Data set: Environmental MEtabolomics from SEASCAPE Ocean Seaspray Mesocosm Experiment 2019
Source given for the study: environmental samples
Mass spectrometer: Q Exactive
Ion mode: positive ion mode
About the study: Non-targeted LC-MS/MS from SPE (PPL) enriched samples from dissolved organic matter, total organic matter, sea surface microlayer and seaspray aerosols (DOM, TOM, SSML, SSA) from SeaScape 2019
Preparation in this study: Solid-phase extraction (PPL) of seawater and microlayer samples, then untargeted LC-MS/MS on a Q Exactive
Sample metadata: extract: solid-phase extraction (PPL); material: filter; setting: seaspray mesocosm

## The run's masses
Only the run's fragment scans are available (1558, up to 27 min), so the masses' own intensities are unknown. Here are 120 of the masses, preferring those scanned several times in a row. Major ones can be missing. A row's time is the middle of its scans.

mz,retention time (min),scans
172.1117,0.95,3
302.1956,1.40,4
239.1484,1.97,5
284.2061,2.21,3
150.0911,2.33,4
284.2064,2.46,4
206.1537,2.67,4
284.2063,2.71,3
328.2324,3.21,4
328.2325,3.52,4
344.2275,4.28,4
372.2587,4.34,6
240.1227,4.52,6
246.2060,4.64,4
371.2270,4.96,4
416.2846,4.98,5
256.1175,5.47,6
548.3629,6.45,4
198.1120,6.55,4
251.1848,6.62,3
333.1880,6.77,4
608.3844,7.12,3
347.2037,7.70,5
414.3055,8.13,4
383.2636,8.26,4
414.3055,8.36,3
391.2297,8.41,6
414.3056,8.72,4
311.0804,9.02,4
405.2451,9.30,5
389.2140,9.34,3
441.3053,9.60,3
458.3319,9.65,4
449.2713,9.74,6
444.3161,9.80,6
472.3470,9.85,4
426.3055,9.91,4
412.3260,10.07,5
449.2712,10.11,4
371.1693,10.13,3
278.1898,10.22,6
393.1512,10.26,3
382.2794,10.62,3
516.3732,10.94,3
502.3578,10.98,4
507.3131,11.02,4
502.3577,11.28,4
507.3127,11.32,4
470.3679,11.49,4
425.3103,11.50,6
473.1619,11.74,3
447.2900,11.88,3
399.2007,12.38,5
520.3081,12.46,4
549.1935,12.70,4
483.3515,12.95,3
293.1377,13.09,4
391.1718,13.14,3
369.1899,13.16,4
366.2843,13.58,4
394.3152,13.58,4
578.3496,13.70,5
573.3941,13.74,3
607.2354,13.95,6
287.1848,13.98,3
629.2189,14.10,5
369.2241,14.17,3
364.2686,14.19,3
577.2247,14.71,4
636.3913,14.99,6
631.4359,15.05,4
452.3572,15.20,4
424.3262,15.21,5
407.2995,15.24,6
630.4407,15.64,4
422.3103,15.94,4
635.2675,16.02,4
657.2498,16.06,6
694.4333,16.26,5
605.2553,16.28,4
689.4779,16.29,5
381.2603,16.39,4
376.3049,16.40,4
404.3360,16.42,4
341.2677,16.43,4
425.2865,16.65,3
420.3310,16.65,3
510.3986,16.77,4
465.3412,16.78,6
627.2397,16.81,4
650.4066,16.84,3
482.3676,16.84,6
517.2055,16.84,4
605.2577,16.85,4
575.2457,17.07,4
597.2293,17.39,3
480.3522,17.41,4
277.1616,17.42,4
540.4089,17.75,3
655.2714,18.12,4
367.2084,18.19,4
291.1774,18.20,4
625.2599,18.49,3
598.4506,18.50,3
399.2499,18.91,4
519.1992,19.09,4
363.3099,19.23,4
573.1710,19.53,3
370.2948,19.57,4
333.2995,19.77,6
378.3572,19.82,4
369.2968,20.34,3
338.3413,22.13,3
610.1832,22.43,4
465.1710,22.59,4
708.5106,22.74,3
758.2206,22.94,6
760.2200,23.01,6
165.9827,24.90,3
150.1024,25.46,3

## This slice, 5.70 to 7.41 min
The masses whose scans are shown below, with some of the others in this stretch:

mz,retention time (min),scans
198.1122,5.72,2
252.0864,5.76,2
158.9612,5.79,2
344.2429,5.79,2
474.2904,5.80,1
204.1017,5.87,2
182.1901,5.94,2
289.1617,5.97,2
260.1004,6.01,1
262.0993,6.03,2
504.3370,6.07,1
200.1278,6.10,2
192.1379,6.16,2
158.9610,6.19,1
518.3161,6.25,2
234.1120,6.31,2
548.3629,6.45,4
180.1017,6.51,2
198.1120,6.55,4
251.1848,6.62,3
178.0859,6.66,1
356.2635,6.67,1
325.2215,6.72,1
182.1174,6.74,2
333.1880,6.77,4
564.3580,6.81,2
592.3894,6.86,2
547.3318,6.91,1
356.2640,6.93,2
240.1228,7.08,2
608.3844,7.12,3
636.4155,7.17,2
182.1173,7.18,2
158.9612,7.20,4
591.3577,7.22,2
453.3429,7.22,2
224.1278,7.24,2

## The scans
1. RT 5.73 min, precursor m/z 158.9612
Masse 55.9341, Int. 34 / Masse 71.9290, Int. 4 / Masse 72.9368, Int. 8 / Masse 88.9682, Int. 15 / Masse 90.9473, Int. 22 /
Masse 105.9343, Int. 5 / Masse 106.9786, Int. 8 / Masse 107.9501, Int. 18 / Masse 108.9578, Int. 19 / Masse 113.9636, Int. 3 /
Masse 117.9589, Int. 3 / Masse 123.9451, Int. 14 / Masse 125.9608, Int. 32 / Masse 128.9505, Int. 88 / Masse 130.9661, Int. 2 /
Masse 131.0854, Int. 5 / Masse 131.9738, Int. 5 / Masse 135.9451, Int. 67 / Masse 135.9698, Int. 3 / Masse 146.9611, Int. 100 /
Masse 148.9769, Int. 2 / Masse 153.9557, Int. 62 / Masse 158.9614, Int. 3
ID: Reads as inorganic or metal-containing ion. (p = 0.80)

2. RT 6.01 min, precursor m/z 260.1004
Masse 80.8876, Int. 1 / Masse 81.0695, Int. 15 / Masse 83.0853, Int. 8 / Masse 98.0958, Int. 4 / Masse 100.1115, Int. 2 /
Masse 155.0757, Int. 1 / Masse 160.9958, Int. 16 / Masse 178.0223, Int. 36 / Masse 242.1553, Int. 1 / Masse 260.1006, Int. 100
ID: Small ions: 98.0958 C6H12N+, 83.0853 C6H11+, 81.0695 C6H9+. Ranked ion formulas (unconfirmed): C6H19N3O6P+ 0.38.

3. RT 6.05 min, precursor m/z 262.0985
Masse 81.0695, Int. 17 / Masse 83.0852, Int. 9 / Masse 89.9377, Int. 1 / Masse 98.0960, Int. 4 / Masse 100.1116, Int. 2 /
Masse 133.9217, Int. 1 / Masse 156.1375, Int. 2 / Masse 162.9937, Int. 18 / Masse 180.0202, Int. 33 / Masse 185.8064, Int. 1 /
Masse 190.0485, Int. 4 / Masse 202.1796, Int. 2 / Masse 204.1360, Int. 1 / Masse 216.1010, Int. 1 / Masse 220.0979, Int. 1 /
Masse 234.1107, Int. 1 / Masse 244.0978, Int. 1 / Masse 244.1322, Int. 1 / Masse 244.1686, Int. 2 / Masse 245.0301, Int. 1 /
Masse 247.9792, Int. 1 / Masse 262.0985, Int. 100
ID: Small ions: 98.0960 C6H12N+, 83.0852 C6H11+, 81.0695 C6H9+. Ranked ion formulas (unconfirmed): C15H17ClNO+ 0.58.

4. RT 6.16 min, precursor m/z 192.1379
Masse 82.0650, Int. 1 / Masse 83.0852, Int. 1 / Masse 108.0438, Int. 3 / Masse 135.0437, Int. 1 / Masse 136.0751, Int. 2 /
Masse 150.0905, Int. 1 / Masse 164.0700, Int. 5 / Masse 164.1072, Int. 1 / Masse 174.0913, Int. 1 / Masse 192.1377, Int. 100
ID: Mass differences fit C2H4 to 164.1072, C3H6 to 150.0905, C4H8 to 136.0751. The ion is C12H18NO+. (p = 0.99)

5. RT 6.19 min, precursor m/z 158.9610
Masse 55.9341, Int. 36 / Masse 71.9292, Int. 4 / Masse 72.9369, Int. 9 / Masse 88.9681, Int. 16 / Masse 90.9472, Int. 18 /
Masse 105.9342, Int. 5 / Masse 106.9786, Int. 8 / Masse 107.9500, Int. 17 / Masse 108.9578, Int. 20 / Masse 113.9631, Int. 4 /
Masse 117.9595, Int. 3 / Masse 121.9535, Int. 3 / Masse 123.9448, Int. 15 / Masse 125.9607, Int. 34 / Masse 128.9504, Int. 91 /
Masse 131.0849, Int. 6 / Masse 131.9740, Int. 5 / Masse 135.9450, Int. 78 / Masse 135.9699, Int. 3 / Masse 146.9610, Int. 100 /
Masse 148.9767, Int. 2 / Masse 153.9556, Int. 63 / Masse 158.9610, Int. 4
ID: Reads as inorganic or metal-containing ion. (p = 0.80)

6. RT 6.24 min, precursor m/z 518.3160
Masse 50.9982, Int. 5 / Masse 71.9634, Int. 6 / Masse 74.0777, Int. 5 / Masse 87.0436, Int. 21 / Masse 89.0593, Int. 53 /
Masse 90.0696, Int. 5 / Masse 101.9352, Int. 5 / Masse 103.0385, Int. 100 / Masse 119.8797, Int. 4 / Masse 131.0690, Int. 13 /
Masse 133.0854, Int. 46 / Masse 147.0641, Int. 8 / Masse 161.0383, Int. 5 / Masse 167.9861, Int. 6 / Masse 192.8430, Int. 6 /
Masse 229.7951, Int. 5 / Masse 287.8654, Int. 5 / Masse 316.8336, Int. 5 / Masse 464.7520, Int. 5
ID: C22H48NO12+; most likely C22H44O12 as [M+NH4]+. No structure assigned. (p = 0.89).
Candidates for C22H44O12 [M+NH4]+, with the chance of each: CCOC(=O)COCCOCCOCCOCCOCCOCCOCCOCCOCCO (in silico) (20%); COC(=O)CCOCCOCCOCCOCCOCCOCCOCCOCCOCCO (3%); not listed (77%)

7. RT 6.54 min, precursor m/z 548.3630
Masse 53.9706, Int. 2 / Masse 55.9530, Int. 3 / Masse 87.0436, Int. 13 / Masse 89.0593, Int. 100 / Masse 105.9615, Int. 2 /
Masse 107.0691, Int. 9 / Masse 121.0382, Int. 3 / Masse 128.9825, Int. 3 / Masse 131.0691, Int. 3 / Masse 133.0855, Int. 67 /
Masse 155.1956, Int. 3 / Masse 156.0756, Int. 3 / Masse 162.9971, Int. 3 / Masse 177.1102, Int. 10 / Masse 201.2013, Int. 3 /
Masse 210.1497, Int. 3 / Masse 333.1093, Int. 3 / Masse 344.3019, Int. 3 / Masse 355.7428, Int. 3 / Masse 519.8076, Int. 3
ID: C24H54NO12+; most likely C24H50O12 as [M+NH4]+. No structure assigned. A better scan would help confirm this. (p = 0.88)

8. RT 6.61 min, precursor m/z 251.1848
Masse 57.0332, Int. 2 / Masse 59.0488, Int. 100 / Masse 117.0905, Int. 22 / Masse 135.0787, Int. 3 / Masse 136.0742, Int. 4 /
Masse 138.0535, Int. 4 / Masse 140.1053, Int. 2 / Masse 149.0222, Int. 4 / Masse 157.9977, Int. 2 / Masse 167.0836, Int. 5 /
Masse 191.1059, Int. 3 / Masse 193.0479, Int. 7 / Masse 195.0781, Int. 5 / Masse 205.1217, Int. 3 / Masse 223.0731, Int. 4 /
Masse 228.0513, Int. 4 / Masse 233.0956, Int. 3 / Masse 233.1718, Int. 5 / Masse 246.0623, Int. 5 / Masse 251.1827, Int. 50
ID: Small ions: 117.0905 C6H13O2+, 59.0488 C3H7O+. Ranked ion formulas (unconfirmed): C12H27O5+ 0.83. Top candidate: [M+H]+ of C12H26O5.

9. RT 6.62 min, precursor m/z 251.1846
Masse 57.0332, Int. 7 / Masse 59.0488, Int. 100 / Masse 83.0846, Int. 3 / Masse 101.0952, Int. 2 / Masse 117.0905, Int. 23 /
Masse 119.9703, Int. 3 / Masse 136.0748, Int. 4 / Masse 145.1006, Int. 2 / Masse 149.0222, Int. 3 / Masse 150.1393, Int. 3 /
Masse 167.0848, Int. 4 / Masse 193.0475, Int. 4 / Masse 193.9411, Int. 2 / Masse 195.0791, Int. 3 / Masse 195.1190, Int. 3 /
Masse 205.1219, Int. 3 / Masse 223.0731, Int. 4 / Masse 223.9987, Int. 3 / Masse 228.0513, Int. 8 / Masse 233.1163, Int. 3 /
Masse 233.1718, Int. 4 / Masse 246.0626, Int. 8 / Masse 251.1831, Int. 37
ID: C12H27O5+; most likely C12H26O5 as [M+H]+. No structure assigned. A better scan would help confirm this. (p = 0.91).
Candidates for C12H26O5 [M+H]+, with the chance of each: Tetrapropylene glycol, CC(O)COC(C)COC(C)COC(C)CO (43%); CC(O)COC(C)COCC(C)OCC(C)O (5%); not listed (52%)

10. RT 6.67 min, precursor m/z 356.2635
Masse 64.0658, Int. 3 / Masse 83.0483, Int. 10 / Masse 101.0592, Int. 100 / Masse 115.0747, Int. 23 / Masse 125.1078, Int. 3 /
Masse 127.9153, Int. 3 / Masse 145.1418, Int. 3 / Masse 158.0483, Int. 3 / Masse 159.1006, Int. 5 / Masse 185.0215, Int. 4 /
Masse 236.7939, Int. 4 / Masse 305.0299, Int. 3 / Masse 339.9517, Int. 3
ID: Small ions: 115.0747 C6H11O2+, 101.0592 C5H9O2+.

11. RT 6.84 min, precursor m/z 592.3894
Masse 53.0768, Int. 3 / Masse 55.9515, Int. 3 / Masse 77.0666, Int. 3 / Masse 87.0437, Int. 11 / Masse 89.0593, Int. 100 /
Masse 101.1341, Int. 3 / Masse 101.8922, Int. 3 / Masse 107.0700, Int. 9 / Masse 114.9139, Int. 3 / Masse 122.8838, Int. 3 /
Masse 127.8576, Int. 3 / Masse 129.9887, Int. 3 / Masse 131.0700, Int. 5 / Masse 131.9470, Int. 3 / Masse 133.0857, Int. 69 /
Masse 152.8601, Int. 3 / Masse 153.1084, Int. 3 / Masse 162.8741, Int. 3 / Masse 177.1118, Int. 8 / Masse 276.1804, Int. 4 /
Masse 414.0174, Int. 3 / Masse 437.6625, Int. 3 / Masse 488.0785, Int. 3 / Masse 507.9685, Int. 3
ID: C26H58NO13+; most likely C26H54O13 as [M+NH4]+. No structure assigned. (p = 0.80).
Candidates for C26H54O13 [M+NH4]+, with the chance of each: CCOCCOCCOCCOCCOCCOCCOCCOCCOCCOCCOCCOCCO (16%); OCCOCCOCCOCCOCCOCCCCOCCOCCOCCOCCOCCOCCO (9%); not listed (75%)

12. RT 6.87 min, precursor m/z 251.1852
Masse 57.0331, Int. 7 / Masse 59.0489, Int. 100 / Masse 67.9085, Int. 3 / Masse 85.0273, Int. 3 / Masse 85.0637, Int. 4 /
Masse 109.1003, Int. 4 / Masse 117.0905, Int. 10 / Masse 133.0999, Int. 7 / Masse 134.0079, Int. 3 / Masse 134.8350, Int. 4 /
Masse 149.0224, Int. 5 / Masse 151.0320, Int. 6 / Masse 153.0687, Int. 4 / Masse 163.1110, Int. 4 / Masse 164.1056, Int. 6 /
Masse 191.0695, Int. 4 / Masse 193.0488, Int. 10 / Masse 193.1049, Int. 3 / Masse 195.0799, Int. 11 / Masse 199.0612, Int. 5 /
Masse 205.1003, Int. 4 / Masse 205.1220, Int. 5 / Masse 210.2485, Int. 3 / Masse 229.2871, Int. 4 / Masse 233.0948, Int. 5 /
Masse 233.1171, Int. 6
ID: [M+H]+ of C12H26O5, probably Tetrapropylene glycol, CC(O)COC(C)COC(C)COC(C)CO. (p = 0.71).
Candidates for C12H26O5 [M+H]+, with the chance of each: Tetrapropylene glycol, CC(O)COC(C)COC(C)COC(C)CO (71%); not listed (29%)

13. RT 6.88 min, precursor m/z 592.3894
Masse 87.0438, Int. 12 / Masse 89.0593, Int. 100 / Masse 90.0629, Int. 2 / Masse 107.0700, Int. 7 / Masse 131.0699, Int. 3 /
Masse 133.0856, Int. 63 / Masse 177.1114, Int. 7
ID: C26H58NO13+; most likely C26H54O13 as [M+NH4]+. No structure assigned. (p = 0.76).
Candidates for C26H54O13 [M+NH4]+, with the chance of each: CCOCCOCCOCCOCCOCCOCCOCCOCCOCCOCCOCCOCCO (43%); OCCOCCOCCOCCOCCOCCCCOCCOCCOCCOCCOCCOCCO (5%); not listed (52%)

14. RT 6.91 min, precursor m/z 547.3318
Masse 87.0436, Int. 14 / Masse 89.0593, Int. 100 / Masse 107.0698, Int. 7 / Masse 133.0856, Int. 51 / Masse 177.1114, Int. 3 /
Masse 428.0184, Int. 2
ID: [M+H]+ of C24H50O13, probably dodecaethylene glycol, OCCOCCOCCOCCOCCOCCOCCOCCOCCOCCOCCOCCO. (p = 0.84).
Candidates for C24H50O13 [M+H]+, with the chance of each: dodecaethylene glycol, OCCOCCOCCOCCOCCOCCOCCOCCOCCOCCOCCOCCO (84%); not listed (16%)

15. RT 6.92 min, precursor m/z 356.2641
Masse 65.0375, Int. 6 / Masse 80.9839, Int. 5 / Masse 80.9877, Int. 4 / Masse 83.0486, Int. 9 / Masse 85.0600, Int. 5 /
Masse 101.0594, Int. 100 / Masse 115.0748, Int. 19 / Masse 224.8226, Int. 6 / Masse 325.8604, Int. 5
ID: Small ions: 115.0748 C6H11O2+, 101.0594 C5H9O2+, 83.0486 C5H7O+.

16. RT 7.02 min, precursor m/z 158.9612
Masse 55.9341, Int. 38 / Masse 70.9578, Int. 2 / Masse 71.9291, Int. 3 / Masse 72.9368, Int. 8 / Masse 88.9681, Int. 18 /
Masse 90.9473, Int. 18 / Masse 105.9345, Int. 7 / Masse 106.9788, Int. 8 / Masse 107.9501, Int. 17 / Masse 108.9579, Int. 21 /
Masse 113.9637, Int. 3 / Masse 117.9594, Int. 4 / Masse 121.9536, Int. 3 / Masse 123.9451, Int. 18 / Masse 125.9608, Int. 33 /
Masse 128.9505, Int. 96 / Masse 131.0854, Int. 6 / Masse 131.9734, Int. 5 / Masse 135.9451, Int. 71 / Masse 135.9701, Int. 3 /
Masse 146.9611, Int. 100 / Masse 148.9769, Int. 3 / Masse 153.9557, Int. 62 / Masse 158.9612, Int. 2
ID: Reads as inorganic or metal-containing ion. (p = 0.80)

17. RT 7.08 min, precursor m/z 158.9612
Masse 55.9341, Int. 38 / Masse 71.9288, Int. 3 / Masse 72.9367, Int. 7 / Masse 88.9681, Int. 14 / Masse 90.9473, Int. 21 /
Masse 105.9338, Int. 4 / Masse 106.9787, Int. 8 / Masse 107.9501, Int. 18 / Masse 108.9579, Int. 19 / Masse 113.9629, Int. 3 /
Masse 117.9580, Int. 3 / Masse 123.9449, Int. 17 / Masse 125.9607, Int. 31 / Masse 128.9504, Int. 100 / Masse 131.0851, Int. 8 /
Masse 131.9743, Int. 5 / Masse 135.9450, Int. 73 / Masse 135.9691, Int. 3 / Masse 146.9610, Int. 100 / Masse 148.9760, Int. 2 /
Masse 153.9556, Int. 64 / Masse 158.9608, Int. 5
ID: Reads as inorganic or metal-containing ion. (p = 0.80)

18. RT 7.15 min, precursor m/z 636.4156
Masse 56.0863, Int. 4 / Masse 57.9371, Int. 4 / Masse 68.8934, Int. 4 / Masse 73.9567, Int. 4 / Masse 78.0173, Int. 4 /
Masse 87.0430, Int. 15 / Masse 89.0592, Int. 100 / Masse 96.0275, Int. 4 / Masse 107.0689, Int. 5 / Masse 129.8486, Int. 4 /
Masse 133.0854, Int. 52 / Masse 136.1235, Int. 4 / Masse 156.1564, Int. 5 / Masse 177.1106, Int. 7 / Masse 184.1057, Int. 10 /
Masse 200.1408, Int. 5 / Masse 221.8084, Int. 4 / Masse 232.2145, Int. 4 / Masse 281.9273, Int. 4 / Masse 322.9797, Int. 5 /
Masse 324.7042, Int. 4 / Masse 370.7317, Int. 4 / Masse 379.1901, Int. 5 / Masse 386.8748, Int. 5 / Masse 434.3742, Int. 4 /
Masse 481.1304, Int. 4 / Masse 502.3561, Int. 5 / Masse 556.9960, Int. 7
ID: Ion formula probably C28H62NO14+. The call may need more than this one scan. (p = 0.71)

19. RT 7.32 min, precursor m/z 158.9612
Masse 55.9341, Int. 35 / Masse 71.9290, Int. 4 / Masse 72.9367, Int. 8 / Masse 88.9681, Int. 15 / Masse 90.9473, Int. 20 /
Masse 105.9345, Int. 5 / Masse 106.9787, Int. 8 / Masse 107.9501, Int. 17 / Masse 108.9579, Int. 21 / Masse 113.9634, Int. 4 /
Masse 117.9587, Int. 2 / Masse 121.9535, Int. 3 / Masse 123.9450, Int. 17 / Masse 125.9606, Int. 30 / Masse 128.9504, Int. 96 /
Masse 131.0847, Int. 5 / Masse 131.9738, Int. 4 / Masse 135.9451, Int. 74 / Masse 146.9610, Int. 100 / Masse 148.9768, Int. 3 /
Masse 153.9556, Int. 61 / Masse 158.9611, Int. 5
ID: Reads as inorganic or metal-containing ion. (p = 0.80)

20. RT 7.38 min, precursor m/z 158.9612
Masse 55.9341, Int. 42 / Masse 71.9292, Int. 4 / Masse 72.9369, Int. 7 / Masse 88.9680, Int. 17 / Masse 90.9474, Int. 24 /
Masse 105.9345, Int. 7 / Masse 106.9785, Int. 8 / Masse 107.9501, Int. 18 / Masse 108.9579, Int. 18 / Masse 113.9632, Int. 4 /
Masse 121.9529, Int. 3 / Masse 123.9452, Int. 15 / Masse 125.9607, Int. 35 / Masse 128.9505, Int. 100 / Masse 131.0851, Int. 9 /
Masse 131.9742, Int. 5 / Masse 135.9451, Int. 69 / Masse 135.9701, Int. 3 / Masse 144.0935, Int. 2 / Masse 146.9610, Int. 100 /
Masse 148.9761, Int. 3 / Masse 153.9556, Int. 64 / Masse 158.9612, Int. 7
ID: Reads as inorganic or metal-containing ion. (p = 0.80)

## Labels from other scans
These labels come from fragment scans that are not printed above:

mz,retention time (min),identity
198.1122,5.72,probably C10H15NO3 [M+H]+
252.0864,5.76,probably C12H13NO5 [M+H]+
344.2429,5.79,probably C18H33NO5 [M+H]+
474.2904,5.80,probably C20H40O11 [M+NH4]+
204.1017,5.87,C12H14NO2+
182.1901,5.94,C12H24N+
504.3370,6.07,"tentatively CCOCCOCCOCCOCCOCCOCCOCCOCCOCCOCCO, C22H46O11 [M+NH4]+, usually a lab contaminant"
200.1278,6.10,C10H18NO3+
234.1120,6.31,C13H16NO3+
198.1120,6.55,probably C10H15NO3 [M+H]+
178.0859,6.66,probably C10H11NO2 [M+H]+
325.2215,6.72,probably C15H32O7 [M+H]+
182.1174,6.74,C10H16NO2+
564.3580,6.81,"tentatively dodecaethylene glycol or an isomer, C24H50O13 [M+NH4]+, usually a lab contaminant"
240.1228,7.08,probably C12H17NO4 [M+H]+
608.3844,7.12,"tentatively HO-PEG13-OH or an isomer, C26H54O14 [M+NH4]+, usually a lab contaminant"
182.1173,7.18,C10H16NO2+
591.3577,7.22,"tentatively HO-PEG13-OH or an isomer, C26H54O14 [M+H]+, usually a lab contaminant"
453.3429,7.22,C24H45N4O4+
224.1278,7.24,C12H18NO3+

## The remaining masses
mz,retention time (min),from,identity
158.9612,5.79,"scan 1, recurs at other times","probably an inorganic or metal-containing ion (perhaps background, or a peak's tail)"
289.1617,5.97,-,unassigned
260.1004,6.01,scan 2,unassigned
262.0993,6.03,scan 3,unassigned
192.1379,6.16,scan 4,C12H18NO+
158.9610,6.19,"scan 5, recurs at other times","probably an inorganic or metal-containing ion (perhaps background, or a peak's tail)"
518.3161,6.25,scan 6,probably C22H44O12 [M+NH4]+
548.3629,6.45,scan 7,"probably C24H50O12 [M+NH4]+, in a PEG-type series, so probably a contaminant"
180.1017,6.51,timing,probably [M+H-H2O]+ of the molecule that gives 198.1120 (C10H15NO3)
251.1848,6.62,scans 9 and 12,"likely Tetrapropylene glycol, C12H26O5 [M+H]+, usually a lab contaminant"
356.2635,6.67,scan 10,unassigned
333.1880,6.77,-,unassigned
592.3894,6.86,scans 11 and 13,"probably C26H54O13 [M+NH4]+, in a PEG-type series, so probably a contaminant"
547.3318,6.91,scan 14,"likely dodecaethylene glycol, C24H50O13 [M+H]+, usually a lab contaminant"
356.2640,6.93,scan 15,unassigned
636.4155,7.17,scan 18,"tentatively C28H62NO14+, in a PEG-type series, so probably a contaminant"
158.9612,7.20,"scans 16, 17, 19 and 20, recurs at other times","probably an inorganic or metal-containing ion (perhaps background, or a peak's tail)"

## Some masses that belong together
- At 6.55 min, 2 masses probably come from one molecule, C10H15NO3: 198.1120 [M+H]+ and 180.1017 [M+H-H2O]+.